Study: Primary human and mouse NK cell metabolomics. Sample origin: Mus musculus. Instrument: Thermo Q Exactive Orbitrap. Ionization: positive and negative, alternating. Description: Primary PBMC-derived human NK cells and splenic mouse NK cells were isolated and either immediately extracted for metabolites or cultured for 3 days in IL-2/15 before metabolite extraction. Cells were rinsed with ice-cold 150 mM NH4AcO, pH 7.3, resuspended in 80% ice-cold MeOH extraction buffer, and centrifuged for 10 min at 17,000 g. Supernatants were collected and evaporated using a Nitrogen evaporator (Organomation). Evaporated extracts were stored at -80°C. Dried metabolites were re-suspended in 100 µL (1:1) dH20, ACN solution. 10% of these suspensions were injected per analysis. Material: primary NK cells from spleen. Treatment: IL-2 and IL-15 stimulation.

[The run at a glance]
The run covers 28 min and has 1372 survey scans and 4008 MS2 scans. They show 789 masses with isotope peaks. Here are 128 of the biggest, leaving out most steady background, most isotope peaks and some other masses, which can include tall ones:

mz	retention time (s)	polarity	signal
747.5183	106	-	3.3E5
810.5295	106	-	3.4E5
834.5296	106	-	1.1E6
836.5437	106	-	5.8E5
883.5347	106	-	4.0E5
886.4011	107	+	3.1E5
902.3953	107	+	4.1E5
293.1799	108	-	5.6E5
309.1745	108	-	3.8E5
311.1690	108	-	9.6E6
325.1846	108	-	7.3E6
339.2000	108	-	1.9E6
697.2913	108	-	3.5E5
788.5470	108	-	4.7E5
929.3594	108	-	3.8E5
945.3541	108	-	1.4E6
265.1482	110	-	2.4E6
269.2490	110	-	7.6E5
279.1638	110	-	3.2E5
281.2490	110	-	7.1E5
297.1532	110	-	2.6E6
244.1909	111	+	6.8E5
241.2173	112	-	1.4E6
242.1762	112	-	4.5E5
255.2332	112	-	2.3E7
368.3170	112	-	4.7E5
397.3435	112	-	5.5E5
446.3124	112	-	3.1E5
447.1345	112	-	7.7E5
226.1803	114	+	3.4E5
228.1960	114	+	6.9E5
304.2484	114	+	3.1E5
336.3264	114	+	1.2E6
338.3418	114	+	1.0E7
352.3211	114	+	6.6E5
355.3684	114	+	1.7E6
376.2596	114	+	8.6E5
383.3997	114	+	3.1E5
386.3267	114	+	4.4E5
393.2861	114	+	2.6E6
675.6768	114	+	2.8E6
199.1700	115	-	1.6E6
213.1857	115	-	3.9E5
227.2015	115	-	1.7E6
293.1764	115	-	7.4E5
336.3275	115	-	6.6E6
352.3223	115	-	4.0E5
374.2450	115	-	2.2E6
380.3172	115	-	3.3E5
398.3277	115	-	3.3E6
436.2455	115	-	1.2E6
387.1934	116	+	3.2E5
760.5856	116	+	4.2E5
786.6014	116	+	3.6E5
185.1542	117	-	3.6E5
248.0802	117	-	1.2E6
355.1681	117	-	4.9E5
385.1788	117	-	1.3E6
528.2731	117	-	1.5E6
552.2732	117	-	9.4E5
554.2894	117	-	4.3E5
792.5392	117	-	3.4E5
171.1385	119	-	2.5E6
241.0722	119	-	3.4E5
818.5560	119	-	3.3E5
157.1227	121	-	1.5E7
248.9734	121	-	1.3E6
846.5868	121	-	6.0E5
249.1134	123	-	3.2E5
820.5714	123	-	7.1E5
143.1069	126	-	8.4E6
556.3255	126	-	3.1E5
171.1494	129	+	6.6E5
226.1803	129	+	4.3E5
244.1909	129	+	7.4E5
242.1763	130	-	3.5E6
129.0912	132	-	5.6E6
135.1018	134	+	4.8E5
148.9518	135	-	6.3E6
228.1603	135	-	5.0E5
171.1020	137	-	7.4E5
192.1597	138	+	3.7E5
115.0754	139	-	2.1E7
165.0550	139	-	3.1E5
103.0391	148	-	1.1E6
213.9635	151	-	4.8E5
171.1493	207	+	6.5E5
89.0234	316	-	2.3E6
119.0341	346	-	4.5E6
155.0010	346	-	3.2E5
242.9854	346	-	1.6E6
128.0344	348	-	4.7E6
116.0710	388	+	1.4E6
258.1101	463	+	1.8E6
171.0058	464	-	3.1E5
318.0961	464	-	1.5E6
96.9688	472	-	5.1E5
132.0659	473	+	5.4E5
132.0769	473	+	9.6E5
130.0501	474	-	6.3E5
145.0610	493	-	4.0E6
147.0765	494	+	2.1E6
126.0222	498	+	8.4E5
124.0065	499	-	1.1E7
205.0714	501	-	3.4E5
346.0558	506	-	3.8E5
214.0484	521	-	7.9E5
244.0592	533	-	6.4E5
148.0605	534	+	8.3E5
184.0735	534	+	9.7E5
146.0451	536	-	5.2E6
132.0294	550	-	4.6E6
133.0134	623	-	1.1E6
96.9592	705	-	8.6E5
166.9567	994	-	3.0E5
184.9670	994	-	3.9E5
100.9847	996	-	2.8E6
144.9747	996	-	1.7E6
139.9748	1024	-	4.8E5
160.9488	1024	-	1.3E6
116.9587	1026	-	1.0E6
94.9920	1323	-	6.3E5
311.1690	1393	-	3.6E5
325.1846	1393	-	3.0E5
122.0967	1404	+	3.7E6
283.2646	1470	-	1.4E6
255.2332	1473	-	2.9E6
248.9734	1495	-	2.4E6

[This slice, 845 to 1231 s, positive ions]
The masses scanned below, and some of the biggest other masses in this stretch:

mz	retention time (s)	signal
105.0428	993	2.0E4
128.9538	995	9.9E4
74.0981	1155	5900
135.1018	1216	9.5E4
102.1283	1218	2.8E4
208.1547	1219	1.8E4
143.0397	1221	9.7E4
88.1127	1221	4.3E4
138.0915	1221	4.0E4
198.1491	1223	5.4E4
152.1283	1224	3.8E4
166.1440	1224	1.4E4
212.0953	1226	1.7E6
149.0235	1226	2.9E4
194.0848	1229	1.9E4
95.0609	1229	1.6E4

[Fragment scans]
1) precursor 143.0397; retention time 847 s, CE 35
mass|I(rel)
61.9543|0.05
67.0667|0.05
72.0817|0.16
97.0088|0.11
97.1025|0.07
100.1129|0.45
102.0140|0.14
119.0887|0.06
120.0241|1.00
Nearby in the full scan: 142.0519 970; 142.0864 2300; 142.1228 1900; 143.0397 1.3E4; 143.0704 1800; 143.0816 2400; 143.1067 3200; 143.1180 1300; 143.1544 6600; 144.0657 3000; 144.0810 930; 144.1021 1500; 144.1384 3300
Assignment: No formula scored well. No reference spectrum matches. The spectrum may be mixed.

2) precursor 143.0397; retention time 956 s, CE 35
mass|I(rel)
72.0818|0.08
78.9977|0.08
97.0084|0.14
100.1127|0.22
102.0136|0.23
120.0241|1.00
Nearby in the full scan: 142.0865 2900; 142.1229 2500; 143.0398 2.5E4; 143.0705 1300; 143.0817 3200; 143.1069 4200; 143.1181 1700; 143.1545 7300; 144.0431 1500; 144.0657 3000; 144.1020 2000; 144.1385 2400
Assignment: No formula scored well. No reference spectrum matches.

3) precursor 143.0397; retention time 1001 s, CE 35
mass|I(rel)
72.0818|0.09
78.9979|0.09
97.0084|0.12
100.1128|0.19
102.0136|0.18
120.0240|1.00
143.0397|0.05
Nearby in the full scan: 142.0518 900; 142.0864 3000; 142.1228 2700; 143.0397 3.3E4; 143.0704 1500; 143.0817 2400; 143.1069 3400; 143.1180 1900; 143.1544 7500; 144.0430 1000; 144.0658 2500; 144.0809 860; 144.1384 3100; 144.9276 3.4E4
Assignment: No formula scored well. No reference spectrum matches.

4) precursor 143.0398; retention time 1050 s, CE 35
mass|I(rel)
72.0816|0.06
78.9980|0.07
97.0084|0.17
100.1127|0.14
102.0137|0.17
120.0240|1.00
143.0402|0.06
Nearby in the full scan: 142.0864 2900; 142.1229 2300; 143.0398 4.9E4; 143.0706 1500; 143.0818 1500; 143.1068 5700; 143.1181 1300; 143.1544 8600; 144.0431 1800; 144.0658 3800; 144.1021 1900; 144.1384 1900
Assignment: No formula scored well. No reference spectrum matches.

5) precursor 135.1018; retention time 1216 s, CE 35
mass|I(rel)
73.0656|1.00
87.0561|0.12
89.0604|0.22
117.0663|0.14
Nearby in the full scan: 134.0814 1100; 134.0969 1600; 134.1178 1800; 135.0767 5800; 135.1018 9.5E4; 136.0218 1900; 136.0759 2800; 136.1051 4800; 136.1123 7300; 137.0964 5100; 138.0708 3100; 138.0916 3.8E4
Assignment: [M+H]+ of C6H14O3; a weak lead is 2-(2-Ethoxyethoxy)ethanol, CCOCCOCCO or something close to it. (p = 0.52). Likely class: Organooxygen compounds.
Peak formulas, by exact mass: 73.0656 C4H9O+ (loss of C2H6O2) | 89.0604 C4H9O2+ (loss of C2H6O)
Candidates for C6H14O3 [M+H]+, with the chance of each: 0.46 2-(2-Ethoxyethoxy)ethanol, CCOCCOCCO | 0.54 something else

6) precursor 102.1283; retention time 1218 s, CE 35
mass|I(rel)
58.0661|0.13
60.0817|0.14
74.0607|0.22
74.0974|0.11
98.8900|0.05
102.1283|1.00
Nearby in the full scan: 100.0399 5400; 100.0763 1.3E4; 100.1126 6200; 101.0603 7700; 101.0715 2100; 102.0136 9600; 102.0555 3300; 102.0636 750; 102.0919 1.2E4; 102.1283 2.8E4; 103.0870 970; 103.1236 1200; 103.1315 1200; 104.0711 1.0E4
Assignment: The ion is C6H16N+. (p = 0.92). Likely class: Organonitrogen compounds.
Peak formulas, by exact mass: 58.0661 C3H8N+ (loss of C3H8) | 60.0817 C3H10N+ (loss of C3H6) | 74.0974 C4H12N+ (loss of C2H4) | 102.1283 C6H16N+ (precursor)

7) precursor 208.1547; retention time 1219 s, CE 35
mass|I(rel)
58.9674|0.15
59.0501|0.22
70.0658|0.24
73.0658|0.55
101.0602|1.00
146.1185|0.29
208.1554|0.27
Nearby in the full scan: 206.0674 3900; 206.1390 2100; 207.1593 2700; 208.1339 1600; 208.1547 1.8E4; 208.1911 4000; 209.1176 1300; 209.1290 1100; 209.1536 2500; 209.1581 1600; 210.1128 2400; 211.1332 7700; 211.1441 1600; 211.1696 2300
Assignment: Ion formula probably C9H22NO4+. (p = 0.65).
Peak formulas, by exact mass: 59.0501 C3H7O+ | 73.0658 C4H9O+ | 101.0602 C5H9O2+ | 208.1554 C9H22NO4+ (precursor)

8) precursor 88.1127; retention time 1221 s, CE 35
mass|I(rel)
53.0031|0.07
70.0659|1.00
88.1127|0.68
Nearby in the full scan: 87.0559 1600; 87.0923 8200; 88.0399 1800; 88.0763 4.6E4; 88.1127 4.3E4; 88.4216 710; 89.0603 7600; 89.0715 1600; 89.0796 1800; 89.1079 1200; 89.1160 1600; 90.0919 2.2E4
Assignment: The ion is C5H14N+. The spectrum may be mixed.

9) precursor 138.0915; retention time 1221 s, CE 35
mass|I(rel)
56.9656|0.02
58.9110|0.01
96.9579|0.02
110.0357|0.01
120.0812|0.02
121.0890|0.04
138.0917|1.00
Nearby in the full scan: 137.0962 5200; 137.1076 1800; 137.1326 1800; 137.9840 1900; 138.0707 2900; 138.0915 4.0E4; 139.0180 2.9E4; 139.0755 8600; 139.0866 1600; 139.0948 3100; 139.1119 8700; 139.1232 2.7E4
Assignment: Ion formula probably C8H12NO+.

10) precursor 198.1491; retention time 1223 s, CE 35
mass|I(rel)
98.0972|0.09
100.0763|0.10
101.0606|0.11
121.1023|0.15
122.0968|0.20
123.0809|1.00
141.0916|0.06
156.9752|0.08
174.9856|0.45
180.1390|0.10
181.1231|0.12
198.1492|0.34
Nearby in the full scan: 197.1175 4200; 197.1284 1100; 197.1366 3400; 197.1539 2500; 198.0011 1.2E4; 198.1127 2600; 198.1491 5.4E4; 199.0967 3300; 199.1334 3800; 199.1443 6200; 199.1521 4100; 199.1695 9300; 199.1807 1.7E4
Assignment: The ion is C11H20NO2+. (p = 0.99).
Peak formulas, by exact mass: 98.0972 C6H12N+ | 100.0763 C5H10NO+ (loss of C6H10O) | 101.0606 C5H9O2+ (loss of C6H11N) | 121.1023 C9H13+ (loss of C2H7NO2) | 122.0968 C8H12N+ (loss of C3H8O2) | 123.0809 C8H11O+ (loss of C3H9NO) | 141.0916 C8H13O2+ (loss of C3H7N) | 180.1390 C11H18NO+ (loss of H2O) | 181.1231 C11H17O2+ (loss of NH3) | 198.1492 C11H20NO2+ (precursor)

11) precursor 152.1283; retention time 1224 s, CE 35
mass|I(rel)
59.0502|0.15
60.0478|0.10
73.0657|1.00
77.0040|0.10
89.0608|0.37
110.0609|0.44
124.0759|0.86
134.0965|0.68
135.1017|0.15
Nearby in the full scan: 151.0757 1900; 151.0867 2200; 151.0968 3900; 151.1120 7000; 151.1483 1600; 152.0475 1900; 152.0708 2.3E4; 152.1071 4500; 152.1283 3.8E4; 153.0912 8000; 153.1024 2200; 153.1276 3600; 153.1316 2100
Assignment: [M+NH4]+ of C6H14O3; a weak lead is 2-(2-Ethoxyethoxy)ethanol, CCOCCOCCO or something close to it.

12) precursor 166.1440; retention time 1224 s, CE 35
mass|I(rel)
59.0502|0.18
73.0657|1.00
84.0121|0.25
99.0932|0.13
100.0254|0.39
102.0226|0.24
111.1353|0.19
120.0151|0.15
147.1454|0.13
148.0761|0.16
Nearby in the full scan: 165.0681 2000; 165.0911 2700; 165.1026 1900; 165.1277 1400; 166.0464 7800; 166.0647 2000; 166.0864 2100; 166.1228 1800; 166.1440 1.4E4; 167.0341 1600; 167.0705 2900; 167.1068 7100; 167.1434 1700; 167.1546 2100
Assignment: C7H20NO3+; most likely C7H16O3 as [M+NH4]+. No structure assigned. The spectrum may be mixed.

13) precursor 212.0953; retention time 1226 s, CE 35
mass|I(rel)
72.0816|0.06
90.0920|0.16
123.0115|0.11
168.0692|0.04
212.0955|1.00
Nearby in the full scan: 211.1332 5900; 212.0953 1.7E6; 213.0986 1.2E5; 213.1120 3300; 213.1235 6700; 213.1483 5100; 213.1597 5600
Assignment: The ion is C7H18NO4S+. (p = 0.98). Likely class: Organic sulfonic acids and derivatives. This scan alone may not settle the call.
Peak formulas, by exact mass: 72.0816 C4H10N+ | 90.0920 C4H12NO+ | 123.0115 C3H7O3S+ (loss of C4H11NO) | 168.0692 C5H14NO3S+ (loss of C2H4O) | 212.0955 C7H18NO4S+ (precursor)

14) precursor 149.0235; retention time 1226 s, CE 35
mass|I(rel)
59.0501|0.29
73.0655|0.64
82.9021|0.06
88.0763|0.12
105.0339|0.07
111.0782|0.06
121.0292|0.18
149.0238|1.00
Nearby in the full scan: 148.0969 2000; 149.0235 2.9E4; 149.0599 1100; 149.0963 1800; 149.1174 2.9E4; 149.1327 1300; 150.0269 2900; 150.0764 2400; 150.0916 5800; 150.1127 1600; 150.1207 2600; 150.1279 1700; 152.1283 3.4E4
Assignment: The ion is C8H5O3+. The spectrum may be mixed.

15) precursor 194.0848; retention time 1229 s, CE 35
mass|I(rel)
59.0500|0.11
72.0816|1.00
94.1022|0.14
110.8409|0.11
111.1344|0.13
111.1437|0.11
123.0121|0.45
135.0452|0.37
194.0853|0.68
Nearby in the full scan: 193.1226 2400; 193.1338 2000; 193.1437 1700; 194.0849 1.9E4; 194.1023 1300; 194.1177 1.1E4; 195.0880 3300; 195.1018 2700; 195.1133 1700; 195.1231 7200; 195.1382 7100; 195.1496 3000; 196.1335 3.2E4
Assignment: C7H16NO3S+; most likely C7H17NO4S as [M+H-H2O]+. No structure assigned. This scan alone may not settle the call. (p = 0.71).
Peak formulas, by exact mass: 59.0500 C3H7O+ | 72.0816 C4H10N+ | 123.0121 C3H7O3S+ (loss of C4H9N) | 194.0853 C7H16NO3S+ (precursor)
Candidates for C7H17NO4S [M+H-H2O]+, with the chance of each: 0.32 3-[2-hydroxypropyl(methyl)amino]propane-1-sulfonic acid, CC(O)CN(C)CCCS(=O)(=O)O | 0.68 something else

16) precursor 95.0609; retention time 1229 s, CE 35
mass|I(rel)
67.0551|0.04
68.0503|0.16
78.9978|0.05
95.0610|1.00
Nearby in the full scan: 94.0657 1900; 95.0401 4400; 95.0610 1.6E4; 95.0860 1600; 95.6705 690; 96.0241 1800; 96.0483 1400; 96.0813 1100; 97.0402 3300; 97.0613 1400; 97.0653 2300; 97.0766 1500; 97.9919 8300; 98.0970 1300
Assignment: C5H7N2+; most likely C5H6N2 as [M+H]+. No structure assigned. (p = 0.88).
Peak formulas, by exact mass: 68.0503 C4H6N+ (loss of HCN) | 95.0610 C5H7N2+ (precursor)
Candidates for C5H6N2 [M+H]+, with the chance of each: 0.34 2-methylpyrazine, Cc1cnccn1 | 0.06 1-Vinylimidazole, C=Cn1ccnc1 | 0.03 3-Pyridinamine, Nc1cccnc1 | 0.57 something else

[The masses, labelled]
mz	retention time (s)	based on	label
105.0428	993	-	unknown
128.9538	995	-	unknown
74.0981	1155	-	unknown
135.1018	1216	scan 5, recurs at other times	tentatively 2-(2-Ethoxyethoxy)ethanol or an isomer, C6H14O3 [M+H]+, usually a lab contaminant (perhaps background, or a peak's tail)
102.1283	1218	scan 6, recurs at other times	C6H16N+ (perhaps background, or a peak's tail)
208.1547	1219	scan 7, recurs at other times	tentatively C9H22NO4+ (perhaps background, or a peak's tail)
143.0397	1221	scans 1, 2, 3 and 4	unknown
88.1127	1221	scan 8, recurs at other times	probably C5H14N+ (the spectrum may be mixed) (perhaps background, or a peak's tail)
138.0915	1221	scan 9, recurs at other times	tentatively C8H12NO+ (perhaps background, or a peak's tail)
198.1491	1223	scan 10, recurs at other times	C11H20NO2+ (perhaps background, or a peak's tail)
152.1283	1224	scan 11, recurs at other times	tentatively 2-(2-Ethoxyethoxy)ethanol or an isomer, C6H14O3 [M+NH4]+, usually a lab contaminant (perhaps background, or a peak's tail)
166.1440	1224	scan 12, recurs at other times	probably C7H16O3 [M+NH4]+ (the spectrum may be mixed) (perhaps background, or a peak's tail)
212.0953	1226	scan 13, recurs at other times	probably C7H18NO4S+ (perhaps background, or a peak's tail)
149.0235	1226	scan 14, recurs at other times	probably C8H5O3+ (the spectrum may be mixed) (perhaps background, or a peak's tail)
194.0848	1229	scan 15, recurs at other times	probably C7H17NO4S [M+H-H2O]+ (perhaps background, or a peak's tail)
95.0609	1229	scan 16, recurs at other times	probably C5H6N2 [M+H]+ (perhaps background, or a peak's tail)